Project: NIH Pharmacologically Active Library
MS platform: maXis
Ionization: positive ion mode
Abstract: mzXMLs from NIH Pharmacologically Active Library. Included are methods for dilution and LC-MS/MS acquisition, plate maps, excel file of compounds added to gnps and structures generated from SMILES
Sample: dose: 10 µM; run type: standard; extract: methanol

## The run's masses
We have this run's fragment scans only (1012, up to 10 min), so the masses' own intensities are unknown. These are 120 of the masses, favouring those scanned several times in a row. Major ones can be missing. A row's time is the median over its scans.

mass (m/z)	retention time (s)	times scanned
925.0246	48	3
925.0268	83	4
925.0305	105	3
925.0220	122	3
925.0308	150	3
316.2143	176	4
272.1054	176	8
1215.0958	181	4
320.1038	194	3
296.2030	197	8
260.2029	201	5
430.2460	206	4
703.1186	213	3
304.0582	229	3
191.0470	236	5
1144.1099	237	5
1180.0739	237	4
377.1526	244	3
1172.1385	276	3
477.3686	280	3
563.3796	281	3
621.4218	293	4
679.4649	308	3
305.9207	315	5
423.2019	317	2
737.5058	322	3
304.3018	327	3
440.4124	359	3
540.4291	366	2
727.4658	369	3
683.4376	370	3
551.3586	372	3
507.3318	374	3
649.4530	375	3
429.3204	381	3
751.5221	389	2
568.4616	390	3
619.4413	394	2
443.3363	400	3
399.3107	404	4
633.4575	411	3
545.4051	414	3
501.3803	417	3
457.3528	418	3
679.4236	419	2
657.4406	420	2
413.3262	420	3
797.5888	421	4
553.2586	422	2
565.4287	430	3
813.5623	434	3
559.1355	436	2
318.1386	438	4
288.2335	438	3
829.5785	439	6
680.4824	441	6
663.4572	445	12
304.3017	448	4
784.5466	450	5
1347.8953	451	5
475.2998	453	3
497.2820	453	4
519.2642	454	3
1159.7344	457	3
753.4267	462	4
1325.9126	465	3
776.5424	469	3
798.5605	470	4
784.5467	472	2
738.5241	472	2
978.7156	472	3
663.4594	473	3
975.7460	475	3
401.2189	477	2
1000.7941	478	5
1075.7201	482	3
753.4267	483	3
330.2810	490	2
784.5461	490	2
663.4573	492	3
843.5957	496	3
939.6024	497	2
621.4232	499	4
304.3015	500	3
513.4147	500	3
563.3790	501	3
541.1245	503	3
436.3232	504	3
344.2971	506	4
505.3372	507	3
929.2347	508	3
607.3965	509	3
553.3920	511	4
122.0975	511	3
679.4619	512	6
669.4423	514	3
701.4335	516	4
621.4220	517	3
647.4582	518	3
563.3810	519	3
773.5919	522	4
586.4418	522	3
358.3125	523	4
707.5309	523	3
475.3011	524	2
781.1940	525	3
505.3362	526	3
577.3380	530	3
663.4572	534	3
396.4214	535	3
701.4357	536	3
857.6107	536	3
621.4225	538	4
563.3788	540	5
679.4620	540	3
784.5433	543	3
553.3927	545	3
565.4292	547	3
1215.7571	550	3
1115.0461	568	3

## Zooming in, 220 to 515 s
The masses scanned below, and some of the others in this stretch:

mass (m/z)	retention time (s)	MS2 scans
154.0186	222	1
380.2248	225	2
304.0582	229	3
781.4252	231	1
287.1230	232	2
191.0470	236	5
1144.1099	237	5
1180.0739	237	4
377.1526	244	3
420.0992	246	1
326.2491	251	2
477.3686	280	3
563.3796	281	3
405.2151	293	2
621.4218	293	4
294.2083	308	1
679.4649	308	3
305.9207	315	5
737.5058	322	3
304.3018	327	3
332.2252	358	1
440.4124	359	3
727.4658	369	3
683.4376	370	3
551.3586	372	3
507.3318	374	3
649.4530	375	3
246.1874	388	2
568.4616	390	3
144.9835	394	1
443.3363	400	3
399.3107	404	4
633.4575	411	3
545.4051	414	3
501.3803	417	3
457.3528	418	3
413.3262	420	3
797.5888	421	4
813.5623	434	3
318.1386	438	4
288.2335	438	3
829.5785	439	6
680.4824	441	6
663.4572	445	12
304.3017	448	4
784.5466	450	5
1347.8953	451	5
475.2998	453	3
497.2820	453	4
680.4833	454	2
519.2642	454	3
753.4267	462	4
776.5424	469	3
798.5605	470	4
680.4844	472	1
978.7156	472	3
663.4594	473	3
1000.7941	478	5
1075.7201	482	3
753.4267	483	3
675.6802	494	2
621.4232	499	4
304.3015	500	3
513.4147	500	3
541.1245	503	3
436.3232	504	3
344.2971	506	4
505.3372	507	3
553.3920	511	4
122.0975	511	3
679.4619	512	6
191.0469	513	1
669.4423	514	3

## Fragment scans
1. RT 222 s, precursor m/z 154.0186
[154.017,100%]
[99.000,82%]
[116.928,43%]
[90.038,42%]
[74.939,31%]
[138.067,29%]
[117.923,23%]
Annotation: Tentative composition C6H5ClN3+. This scan alone may not settle the call.

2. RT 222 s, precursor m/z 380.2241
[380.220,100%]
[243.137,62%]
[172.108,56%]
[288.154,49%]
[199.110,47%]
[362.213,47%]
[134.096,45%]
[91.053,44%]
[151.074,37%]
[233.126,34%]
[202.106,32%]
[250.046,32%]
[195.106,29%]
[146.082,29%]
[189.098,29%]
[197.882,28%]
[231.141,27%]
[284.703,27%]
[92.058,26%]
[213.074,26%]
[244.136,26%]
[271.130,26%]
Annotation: Tentatively donepezil, COc1cc2c(cc1OC)C(=O)C(CC1CCN(Cc3ccccc3)CC1)C2 (C24H29NO3, [M+H]+).

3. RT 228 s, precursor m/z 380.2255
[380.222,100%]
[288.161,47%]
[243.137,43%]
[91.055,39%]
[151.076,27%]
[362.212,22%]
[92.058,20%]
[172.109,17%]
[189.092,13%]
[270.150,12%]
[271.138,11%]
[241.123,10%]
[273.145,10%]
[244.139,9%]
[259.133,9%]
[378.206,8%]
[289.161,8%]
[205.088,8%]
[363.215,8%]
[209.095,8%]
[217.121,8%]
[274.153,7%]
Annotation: [M+H]+ of C24H29NO3: donepezil, COc1cc2c(cc1OC)C(=O)C(CC1CCN(Cc3ccccc3)CC1)C2. (p = 0.99). Class: Piperidines.
Fragment ions: 91.055 = C7H7+ benzyl/tropylium; 151.076 = C9H11O2+; 189.092 = C12H13O2+; 209.095 = C15H13O+; 217.121 = C14H17O2+; 241.123 = C16H17O2+; 243.137 = C16H19O2+; 259.133 = C16H19O3+; 270.150 = C17H20NO2+; 273.145 = C17H21O3+; 288.161 = C17H22NO3+ (C7H8 lost); 289.161 = C21H21O+ (C3H9NO2 lost); 362.212 = C24H28NO2+ (H2O lost); 380.222 = C24H30NO3+ precursor
Chance of each structure for C24H29NO3 [M+H]+: 0.99 donepezil, COc1cc2c(cc1OC)C(=O)C(CC1CCN(Cc3ccccc3)CC1)C2; 0.01 not listed

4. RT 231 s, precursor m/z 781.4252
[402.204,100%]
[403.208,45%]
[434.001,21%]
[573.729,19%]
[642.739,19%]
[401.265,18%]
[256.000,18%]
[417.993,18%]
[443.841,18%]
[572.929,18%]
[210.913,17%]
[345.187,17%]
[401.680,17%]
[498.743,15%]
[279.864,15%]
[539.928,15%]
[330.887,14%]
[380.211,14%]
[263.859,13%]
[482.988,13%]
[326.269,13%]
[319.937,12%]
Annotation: Ion formula C48H58N2NaO6+; adduct and structure open. This ion alone may not settle the call. Much of the strong signal is not assigned to this ion.

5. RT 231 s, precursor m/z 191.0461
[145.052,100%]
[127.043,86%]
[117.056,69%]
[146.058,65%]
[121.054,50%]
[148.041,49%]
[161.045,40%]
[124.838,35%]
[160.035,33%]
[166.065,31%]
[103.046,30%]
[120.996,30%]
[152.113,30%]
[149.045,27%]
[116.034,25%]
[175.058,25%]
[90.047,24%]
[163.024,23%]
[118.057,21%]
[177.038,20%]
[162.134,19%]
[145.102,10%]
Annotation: Ion formula C9H7N2O3+; adduct and structure open.

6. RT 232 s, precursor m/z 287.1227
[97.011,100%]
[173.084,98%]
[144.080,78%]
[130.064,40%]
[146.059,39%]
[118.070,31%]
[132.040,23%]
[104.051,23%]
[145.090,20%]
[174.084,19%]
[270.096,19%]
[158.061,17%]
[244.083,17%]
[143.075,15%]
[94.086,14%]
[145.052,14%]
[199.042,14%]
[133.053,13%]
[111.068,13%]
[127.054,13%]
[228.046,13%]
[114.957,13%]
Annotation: [M+H]+ of C16H18N2OS: 1-[5-(thiophen-2-ylmethoxy)-1H-indol-3-yl]propan-2-amine, CC(N)Cc1c[nH]c2ccc(OCc3cccs3)cc12. (p = 0.97). Class: Indoles and derivatives.
Fragment ions: 97.011 = C5H5S+; 118.070 = C5H12NS+; 127.054 = C10H7+; 130.064 = C9H8N+ indolylmethyl (quinolinium); 144.080 = C10H10N+; 146.059 = C9H8NO+; 158.061 = C10H8NO+; 228.046 = C13H10NOS+ (C3H9N lost); 270.096 = C16H16NOS+ (NH3 lost)
Chance of each structure for C16H18N2OS [M+H]+: 0.97 1-[5-(thiophen-2-ylmethoxy)-1H-indol-3-yl]propan-2-amine, CC(N)Cc1c[nH]c2ccc(OCc3cccs3)cc12; 0.03 not listed

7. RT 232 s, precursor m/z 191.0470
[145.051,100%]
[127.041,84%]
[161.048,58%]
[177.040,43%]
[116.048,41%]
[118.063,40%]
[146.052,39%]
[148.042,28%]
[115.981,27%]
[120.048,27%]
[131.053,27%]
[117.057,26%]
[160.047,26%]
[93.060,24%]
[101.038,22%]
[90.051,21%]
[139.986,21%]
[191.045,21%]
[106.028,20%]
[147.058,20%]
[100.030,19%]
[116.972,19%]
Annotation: Tentative composition C9H7N2O3+. Much of the strong signal is not assigned to this ion.

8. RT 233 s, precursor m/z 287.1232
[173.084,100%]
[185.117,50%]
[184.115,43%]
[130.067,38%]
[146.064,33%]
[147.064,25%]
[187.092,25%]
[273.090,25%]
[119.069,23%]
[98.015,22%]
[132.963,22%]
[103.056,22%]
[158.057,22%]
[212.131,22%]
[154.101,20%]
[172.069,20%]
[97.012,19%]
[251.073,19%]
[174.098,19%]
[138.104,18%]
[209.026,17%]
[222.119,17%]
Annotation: [M+H]+ of C16H18N2OS, probably 1-[5-(thiophen-2-ylmethoxy)-1H-indol-3-yl]propan-2-amine, CC(N)Cc1c[nH]c2ccc(OCc3cccs3)cc12. (p = 0.83).
Fragment ions: 97.012 = C5H5S+; 103.056 = C5H11S+; 130.067 = C6H12NS+; 146.064 = C6H12NOS+
Chance of each structure for C16H18N2OS [M+H]+: 0.83 1-[5-(thiophen-2-ylmethoxy)-1H-indol-3-yl]propan-2-amine, CC(N)Cc1c[nH]c2ccc(OCc3cccs3)cc12; 0.17 not listed

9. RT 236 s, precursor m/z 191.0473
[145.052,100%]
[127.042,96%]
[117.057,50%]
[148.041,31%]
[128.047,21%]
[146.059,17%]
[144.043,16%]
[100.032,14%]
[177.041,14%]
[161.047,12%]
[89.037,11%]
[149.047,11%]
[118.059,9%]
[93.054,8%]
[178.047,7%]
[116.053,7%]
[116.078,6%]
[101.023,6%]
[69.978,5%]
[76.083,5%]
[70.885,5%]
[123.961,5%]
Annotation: Tentative composition C9H7N2O3+.

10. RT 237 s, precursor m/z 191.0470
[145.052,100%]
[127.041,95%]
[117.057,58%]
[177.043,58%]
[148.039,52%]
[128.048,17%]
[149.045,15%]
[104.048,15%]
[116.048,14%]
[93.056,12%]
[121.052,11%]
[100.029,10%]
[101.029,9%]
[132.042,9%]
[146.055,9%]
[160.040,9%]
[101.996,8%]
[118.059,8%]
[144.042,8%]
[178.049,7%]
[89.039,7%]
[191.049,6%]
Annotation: Tentative composition C9H7N2O3+.

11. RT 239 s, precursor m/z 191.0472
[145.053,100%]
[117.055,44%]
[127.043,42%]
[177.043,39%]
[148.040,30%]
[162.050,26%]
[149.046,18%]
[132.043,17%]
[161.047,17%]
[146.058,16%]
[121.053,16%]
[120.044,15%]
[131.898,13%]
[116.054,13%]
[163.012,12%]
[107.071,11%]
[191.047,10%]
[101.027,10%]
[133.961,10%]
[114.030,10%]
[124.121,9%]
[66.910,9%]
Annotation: Tentative composition C9H7N2O3+.

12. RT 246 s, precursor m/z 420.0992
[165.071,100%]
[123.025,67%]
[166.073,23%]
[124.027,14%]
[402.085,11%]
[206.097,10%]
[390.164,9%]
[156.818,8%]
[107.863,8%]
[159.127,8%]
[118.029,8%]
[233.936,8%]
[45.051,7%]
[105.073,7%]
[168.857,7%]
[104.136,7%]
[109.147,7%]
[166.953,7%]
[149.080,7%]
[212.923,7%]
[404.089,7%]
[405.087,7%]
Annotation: Tentatively Bromperidol, O=C(CCCN1CCC(O)(c2ccc(Br)cc2)CC1)c1ccc(F)cc1 (C21H23BrFNO2, [M+H]+). (p = 0.58). Class: Organooxygen compounds.
Fragment ions: 105.073 = C5H10FO+; 123.025 = C7H4FO+; 402.085 = C21H22BrFNO+ (H2O lost)
Chance of each structure for C21H23BrFNO2 [M+H]+: 0.58 Bromperidol, O=C(CCCN1CCC(O)(c2ccc(Br)cc2)CC1)c1ccc(F)cc1; 0.42 not listed

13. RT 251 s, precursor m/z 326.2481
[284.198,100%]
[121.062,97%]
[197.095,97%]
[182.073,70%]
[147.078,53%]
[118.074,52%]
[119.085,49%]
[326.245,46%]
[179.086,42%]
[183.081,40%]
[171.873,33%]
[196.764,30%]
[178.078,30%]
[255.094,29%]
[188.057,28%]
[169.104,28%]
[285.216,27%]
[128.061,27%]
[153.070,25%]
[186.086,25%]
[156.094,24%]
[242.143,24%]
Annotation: Tentatively tolterodine, Cc1ccc(O)c(C(CCN(C(C)C)C(C)C)c2ccccc2)c1 (C22H31NO, [M+H]+). Much of the strong signal is not assigned to this ion.

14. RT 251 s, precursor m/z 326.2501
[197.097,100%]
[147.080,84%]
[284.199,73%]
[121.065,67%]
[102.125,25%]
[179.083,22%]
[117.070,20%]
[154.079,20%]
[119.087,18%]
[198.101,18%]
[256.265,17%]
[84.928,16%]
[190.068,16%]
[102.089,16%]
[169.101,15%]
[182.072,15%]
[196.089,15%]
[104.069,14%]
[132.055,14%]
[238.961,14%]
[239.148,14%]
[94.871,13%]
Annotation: [M+H]+ of C22H31NO: tolterodine, Cc1ccc(O)c(C(CCN(C(C)C)C(C)C)c2ccccc2)c1. (p = 0.95). Class: Benzene and substituted derivatives.
Fragment ions: 117.070 = C9H9+; 119.087 = C9H11+; 121.065 = C8H9O+; 147.080 = C10H11O+; 169.101 = C13H13+; 179.083 = C14H11+; 197.097 = C14H13O+; 284.199 = C19H26NO+ (C3H6 lost)
Chance of each structure for C22H31NO [M+H]+: 0.95 tolterodine, Cc1ccc(O)c(C(CCN(C(C)C)C(C)C)c2ccccc2)c1; 0.05 not listed

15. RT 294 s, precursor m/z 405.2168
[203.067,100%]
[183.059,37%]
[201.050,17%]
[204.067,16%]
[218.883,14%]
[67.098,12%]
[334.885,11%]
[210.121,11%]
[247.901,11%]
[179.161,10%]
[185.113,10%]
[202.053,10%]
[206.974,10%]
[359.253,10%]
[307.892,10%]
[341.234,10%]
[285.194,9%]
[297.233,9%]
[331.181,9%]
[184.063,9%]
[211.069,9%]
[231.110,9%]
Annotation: [M+H]+ of C26H26F2N2: flunarizine, Fc1ccc(C(c2ccc(F)cc2)N2CCN(CC=Cc3ccccc3)CC2)cc1. (p = 1.00). Class: Benzene and substituted derivatives.
Fragment ions: 183.059 = C13H8F+; 185.113 = C11H15F2+; 201.050 = C13H7F2+; 203.067 = C13H9F2+
Chance of each structure for C26H26F2N2 [M+H]+: 1.00 flunarizine, Fc1ccc(C(c2ccc(F)cc2)N2CCN(CC=Cc3ccccc3)CC2)cc1; 0.00 not listed

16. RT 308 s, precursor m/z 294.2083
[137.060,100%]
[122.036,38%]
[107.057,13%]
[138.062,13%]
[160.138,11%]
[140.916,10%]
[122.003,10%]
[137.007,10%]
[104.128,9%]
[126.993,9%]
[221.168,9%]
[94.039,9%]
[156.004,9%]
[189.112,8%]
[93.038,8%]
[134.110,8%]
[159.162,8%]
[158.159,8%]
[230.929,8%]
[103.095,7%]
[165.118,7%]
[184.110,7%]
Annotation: C17H28NO3+; most likely C17H27NO3 as [M+H]+. No structure assigned. (p = 0.90). Class: Phenols.
Fragment ions: 137.060 = C8H9O2+
Chance of each structure: 0.10 Nonivamide, CCCCCCCCC(=O)NCc1ccc(O)c(OC)c1 as [M+H]+; 0.06 Nordihydrocapsaicin, COc1cc(CNC(=O)CCCCCC(C)C)ccc1O as [M+H]+; 0.04 shogaol, CCCCCC=CC(=O)CCc1ccc(O)c(OC)c1 as [M+NH4]+; 0.80 not listed

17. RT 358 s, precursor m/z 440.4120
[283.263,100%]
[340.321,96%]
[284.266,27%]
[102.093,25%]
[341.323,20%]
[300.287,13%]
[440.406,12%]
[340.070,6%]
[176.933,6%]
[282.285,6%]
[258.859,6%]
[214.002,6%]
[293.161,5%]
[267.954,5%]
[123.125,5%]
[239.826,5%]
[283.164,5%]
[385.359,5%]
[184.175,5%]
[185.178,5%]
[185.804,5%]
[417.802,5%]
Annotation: C27H54NO3+; most likely C27H53NO3 as [M+H]+. No structure assigned. (p = 0.92). Class: Fatty Acyls.
Fragment ions: 102.093 = C5H12NO+; 283.263 = C18H35O2+; 300.287 = C18H38NO2+; 340.321 = C21H42NO2+; 440.406 = C27H54NO3+ precursor
Chance of each structure for C27H53NO3 [M+H]+: 0.21 CCCCCCCCCCCCCCCC(=O)OCCN1C(C)(C)CC(O)CC1(C)C (in silico); 0.79 not listed

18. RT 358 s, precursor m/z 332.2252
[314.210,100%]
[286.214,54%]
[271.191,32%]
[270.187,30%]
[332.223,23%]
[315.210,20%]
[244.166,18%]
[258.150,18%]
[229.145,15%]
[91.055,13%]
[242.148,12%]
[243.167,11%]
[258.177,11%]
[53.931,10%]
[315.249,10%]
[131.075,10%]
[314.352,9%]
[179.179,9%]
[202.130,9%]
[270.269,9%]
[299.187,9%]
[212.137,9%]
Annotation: Tentative composition C20H30NO3+. (p = 0.57).
Fragment ions: 91.055 = C7H7+; 179.179 = C13H23+; 258.150 = C16H20NO2+ (C4H10O lost); 270.187 = C18H24NO+ (C2H6O2 lost); 286.214 = C19H28NO+ (CH2O2 lost); 314.210 = C20H28NO2+ (H2O lost); 332.223 = C20H30NO3+ precursor

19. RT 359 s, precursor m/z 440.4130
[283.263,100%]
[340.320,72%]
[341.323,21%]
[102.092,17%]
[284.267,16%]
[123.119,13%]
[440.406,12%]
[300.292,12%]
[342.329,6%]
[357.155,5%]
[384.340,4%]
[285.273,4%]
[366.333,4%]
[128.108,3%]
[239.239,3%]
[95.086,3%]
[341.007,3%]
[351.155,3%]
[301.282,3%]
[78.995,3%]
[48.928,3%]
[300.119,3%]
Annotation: C27H54NO3+; most likely C27H53NO3 as [M+H]+. No structure assigned. (p = 0.94). Class: Fatty Acyls.
Fragment ions: 102.092 = C5H12NO+; 283.263 = C18H35O2+; 300.292 = C18H38NO2+; 340.320 = C21H42NO2+; 440.406 = C27H54NO3+ precursor
Chance of each structure for C27H53NO3 [M+H]+: 0.21 CCCCCCCCCCCCCCCC(=O)OCCN1C(C)(C)CC(O)CC1(C)C (in silico); 0.79 not listed

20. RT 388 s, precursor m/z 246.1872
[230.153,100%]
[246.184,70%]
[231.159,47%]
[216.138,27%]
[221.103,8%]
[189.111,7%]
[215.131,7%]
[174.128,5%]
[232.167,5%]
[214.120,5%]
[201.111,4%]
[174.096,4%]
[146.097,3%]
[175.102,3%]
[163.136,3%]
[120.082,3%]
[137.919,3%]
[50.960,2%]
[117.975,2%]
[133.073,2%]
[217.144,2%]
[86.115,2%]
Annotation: C16H24NO+; most likely C16H23NO as [M+H]+. No structure assigned. (p = 0.92).
Fragment ions: 174.128 = C12H16N+ (C4H8O lost); 216.138 = C14H18NO+ (C2H6 lost); 230.153 = C15H20NO+ (CH4 lost); 232.167 = C15H22NO+ (CH2 lost); 246.184 = C16H24NO+ precursor
Chance of each structure for C16H23NO [M+H]+: 0.33 5,7-ditert-butyl-2-methyl-1,3-benzoxazole, Cc1nc2cc(C(C)(C)C)cc(C(C)(C)C)c2o1; 0.04 6,8-ditert-butyl-2H-pyrano[2,3-c]pyridine, CC(C)(C)c1cc2c(c(C(C)(C)C)n1)OCC=C2; 0.63 not listed

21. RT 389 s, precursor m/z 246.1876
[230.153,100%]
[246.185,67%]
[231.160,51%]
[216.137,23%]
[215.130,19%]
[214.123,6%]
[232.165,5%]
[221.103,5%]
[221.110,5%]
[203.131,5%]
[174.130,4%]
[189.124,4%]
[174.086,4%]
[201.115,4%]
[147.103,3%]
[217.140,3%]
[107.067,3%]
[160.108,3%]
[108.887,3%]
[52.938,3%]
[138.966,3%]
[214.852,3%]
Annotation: C16H24NO+; most likely C16H23NO as [M+H]+. No structure assigned. (p = 0.90).
Fragment ions: 216.137 = C14H18NO+ (C2H6 lost); 230.153 = C15H20NO+ (CH4 lost); 246.185 = C16H24NO+ precursor
Chance of each structure for C16H23NO [M+H]+: 0.33 5,7-ditert-butyl-2-methyl-1,3-benzoxazole, Cc1nc2cc(C(C)(C)C)cc(C(C)(C)C)c2o1; 0.04 6,8-ditert-butyl-2H-pyrano[2,3-c]pyridine, CC(C)(C)c1cc2c(c(C(C)(C)C)n1)OCC=C2; 0.63 not listed

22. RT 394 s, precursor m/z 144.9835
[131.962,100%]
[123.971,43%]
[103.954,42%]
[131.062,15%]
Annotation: Likely inorganic or metal-containing ion. This scan alone may not settle the call. (p = 0.68)

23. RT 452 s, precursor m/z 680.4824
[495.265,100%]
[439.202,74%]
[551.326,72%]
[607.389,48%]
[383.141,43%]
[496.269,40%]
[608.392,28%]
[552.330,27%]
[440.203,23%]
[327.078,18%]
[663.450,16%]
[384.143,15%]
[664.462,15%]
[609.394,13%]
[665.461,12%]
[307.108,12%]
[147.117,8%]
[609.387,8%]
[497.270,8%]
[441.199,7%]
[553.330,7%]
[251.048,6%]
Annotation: Ion formula C42H67NO4P+; adduct and structure open. (p = 0.94). Class: Organic phosphoric acids and derivatives.
Fragment ions: 147.117 = C11H15+; 383.141 = C22H24O4P+; 439.202 = C26H32O4P+; 495.265 = C30H40O4P+; 551.326 = C34H48O4P+; 607.389 = C38H56O4P+ (C4H11N lost); 608.392 = C37H55NO4P+ (C5H12 lost); 663.450 = C42H64O4P+ (NH3 lost)

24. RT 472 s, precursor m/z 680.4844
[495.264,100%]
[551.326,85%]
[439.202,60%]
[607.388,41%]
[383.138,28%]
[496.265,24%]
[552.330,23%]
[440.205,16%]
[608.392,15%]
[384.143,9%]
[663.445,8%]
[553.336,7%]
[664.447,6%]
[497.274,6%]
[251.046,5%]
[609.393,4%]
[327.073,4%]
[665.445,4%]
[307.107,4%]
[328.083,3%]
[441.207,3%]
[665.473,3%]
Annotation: Ion formula C42H67NO4P+; adduct and structure open. (p = 0.94). Class: Organic phosphoric acids and derivatives.
Fragment ions: 383.138 = C22H24O4P+; 439.202 = C26H32O4P+; 495.264 = C30H40O4P+; 496.265 = C29H39NO4P+; 551.326 = C34H48O4P+; 607.388 = C38H56O4P+ (C4H11N lost); 663.445 = C42H64O4P+ (NH3 lost); 664.447 = C41H63NO4P+ (CH4 lost)

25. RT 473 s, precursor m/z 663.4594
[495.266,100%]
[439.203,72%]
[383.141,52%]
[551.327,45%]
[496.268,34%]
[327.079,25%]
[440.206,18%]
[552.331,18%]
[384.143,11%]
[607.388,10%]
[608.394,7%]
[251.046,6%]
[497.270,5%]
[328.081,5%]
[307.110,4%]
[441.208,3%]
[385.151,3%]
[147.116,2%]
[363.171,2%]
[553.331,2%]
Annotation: [M+H]+ of C42H63O4P, probably Tris(2,4-di-tert-butylphenyl)phosphate, CC(C)(C)c1ccc(OP(=O)(Oc2ccc(C(C)(C)C)cc2C(C)(C)C)Oc2ccc(C(C)(C)C)cc2C(C)(C)C)c(C(C)(C)C)c1. (p = 0.83). Class: Organic phosphoric acids and derivatives.
Fragment ions: 383.141 = C22H24O4P+; 439.203 = C26H32O4P+; 495.266 = C30H40O4P+; 551.327 = C34H48O4P+; 607.388 = C38H56O4P+ (C4H8 lost)
Chance of each structure for C42H63O4P [M+H]+: 0.83 Tris(2,4-di-tert-butylphenyl)phosphate, CC(C)(C)c1ccc(OP(=O)(Oc2ccc(C(C)(C)C)cc2C(C)(C)C)Oc2ccc(C(C)(C)C)cc2C(C)(C)C)c(C(C)(C)C)c1; 0.17 not listed

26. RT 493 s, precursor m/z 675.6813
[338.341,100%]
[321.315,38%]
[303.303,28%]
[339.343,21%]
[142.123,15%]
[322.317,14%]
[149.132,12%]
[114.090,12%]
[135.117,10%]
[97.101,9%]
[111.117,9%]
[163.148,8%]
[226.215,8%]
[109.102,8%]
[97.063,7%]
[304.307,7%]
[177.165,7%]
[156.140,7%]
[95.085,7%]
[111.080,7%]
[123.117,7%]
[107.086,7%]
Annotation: Ion formula C44H87N2O2+; adduct and structure open. (p = 0.97).
Fragment ions: 95.085 = C7H11+; 97.063 = C6H9O+; 97.101 = C7H13+; 107.086 = C8H11+; 109.102 = C8H13+; 111.080 = C7H11O+; 111.117 = C8H15+; 114.090 = C6H12NO+; 123.117 = C9H15+; 135.117 = C10H15+; 142.123 = C8H16NO+; 149.132 = C11H17+; 163.148 = C12H19+; 177.165 = C13H21+; 226.215 = C14H28NO+; 321.315 = C22H41O+; 338.341 = C22H44NO+

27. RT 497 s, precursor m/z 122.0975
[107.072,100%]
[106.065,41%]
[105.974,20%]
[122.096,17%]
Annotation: C8H12N+; most likely C8H11N as [M+H]+. No structure assigned. (p = 0.93).
Fragment ions: 106.065 = C7H8N+ (CH4 lost); 122.096 = C8H12N+ precursor
Chance of each structure for C8H11N [M+H]+: 0.36 N,N-Dimethylaniline, CN(C)c1ccccc1; 0.13 3,5-Xylidine, Cc1cc(C)cc(N)c1; 0.08 2,4-Dimethylaniline, Cc1ccc(N)c(C)c1; 0.06 2,4,6-Trimethylpyridine, Cc1cc(C)nc(C)c1; 0.37 not listed

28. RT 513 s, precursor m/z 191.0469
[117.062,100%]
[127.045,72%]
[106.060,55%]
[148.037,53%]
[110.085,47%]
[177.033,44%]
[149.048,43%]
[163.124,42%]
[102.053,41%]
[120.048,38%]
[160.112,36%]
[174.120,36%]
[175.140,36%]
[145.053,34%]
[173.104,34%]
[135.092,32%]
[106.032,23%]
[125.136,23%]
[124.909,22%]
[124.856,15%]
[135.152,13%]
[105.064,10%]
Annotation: Tentative composition C9H7N2O3+. Much of the strong signal is not assigned to this ion.

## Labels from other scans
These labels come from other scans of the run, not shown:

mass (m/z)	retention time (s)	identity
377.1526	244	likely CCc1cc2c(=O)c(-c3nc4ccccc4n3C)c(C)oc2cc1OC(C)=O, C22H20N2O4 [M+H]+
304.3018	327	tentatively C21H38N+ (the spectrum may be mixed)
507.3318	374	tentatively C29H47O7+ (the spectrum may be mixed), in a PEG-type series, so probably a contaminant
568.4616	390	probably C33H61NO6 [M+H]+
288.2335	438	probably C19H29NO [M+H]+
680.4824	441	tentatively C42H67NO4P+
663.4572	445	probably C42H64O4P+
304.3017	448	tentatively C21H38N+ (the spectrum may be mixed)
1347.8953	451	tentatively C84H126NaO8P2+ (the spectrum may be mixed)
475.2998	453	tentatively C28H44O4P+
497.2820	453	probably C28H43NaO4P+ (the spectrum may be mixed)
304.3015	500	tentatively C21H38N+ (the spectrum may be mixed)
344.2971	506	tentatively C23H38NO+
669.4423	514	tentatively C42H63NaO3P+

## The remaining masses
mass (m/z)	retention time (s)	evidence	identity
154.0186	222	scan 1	tentatively C6H5ClN3+
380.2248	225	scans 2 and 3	donepezil, C24H29NO3 [M+H]+
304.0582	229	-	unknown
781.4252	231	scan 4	probably C48H58N2NaO6+ (the spectrum may be mixed)
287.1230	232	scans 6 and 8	1-[5-(thiophen-2-ylmethoxy)-1H-indol-3-yl]propan-2-amine, C16H18N2OS [M+H]+
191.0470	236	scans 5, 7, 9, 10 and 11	probably C9H7N2O3+
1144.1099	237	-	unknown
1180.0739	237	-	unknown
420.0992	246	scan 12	tentatively Bromperidol, C21H23BrFNO2 [M+H]+
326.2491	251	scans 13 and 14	tolterodine, C22H31NO [M+H]+
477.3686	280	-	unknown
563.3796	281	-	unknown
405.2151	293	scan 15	flunarizine, C26H26F2N2 [M+H]+
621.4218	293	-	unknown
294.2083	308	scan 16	probably C17H27NO3 [M+H]+
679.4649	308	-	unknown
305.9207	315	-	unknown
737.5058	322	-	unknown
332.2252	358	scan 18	tentatively C20H30NO3+
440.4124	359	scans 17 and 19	probably C27H53NO3 [M+H]+
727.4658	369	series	probably an ethoxylated polymer, in a series 44.026 Da apart in neutral mass
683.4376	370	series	probably an ethoxylated polymer, in a series 44.026 Da apart in neutral mass
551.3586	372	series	probably an ethoxylated polymer, in a series 44.026 Da apart in neutral mass
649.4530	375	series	probably an ethoxylated polymer, in a series 44.026 Da apart in neutral mass
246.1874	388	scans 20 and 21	probably C16H23NO [M+H]+
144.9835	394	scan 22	probably an inorganic or metal-containing ion
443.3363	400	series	probably an ethoxylated polymer, in a series 44.026 Da apart in neutral mass
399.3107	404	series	probably an ethoxylated polymer, in a series 44.026 Da apart in neutral mass
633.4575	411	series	probably an ethoxylated polymer, in a series 44.026 Da apart in neutral mass
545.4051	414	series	probably an ethoxylated polymer, in a series 44.026 Da apart in neutral mass
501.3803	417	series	probably an ethoxylated polymer, in a series 44.026 Da apart in neutral mass
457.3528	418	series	probably an ethoxylated polymer, in a series 44.026 Da apart in neutral mass
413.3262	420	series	probably an ethoxylated polymer, in a series 44.026 Da apart in neutral mass
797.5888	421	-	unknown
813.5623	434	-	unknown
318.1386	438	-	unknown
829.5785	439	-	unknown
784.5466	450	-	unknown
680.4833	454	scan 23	C42H67NO4P+
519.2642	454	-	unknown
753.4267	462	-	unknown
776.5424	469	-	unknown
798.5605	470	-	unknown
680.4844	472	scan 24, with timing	probably [M+NH4]+ of the molecule that gives 663.4594 (likely Tris(2,4-di-tert-butylphenyl)phosphate), usually a lab contaminant
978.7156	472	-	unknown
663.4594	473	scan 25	likely Tris(2,4-di-tert-butylphenyl)phosphate, C42H63O4P [M+H]+, usually a lab contaminant
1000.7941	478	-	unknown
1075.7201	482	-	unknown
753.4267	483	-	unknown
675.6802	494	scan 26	C44H87N2O2+
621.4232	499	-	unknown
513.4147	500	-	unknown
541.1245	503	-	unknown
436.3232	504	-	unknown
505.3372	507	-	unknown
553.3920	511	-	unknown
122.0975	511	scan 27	probably C8H11N [M+H]+
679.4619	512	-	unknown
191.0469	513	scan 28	tentatively C9H7N2O3+ (the spectrum may be mixed)

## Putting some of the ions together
- At 473 s, 2 masses probably come from one molecule, likely Tris(2,4-di-tert-butylphenyl)phosphate (C42H63O4P), usually a lab contaminant: 663.4594 [M+H]+ and 680.4844 [M+NH4]+.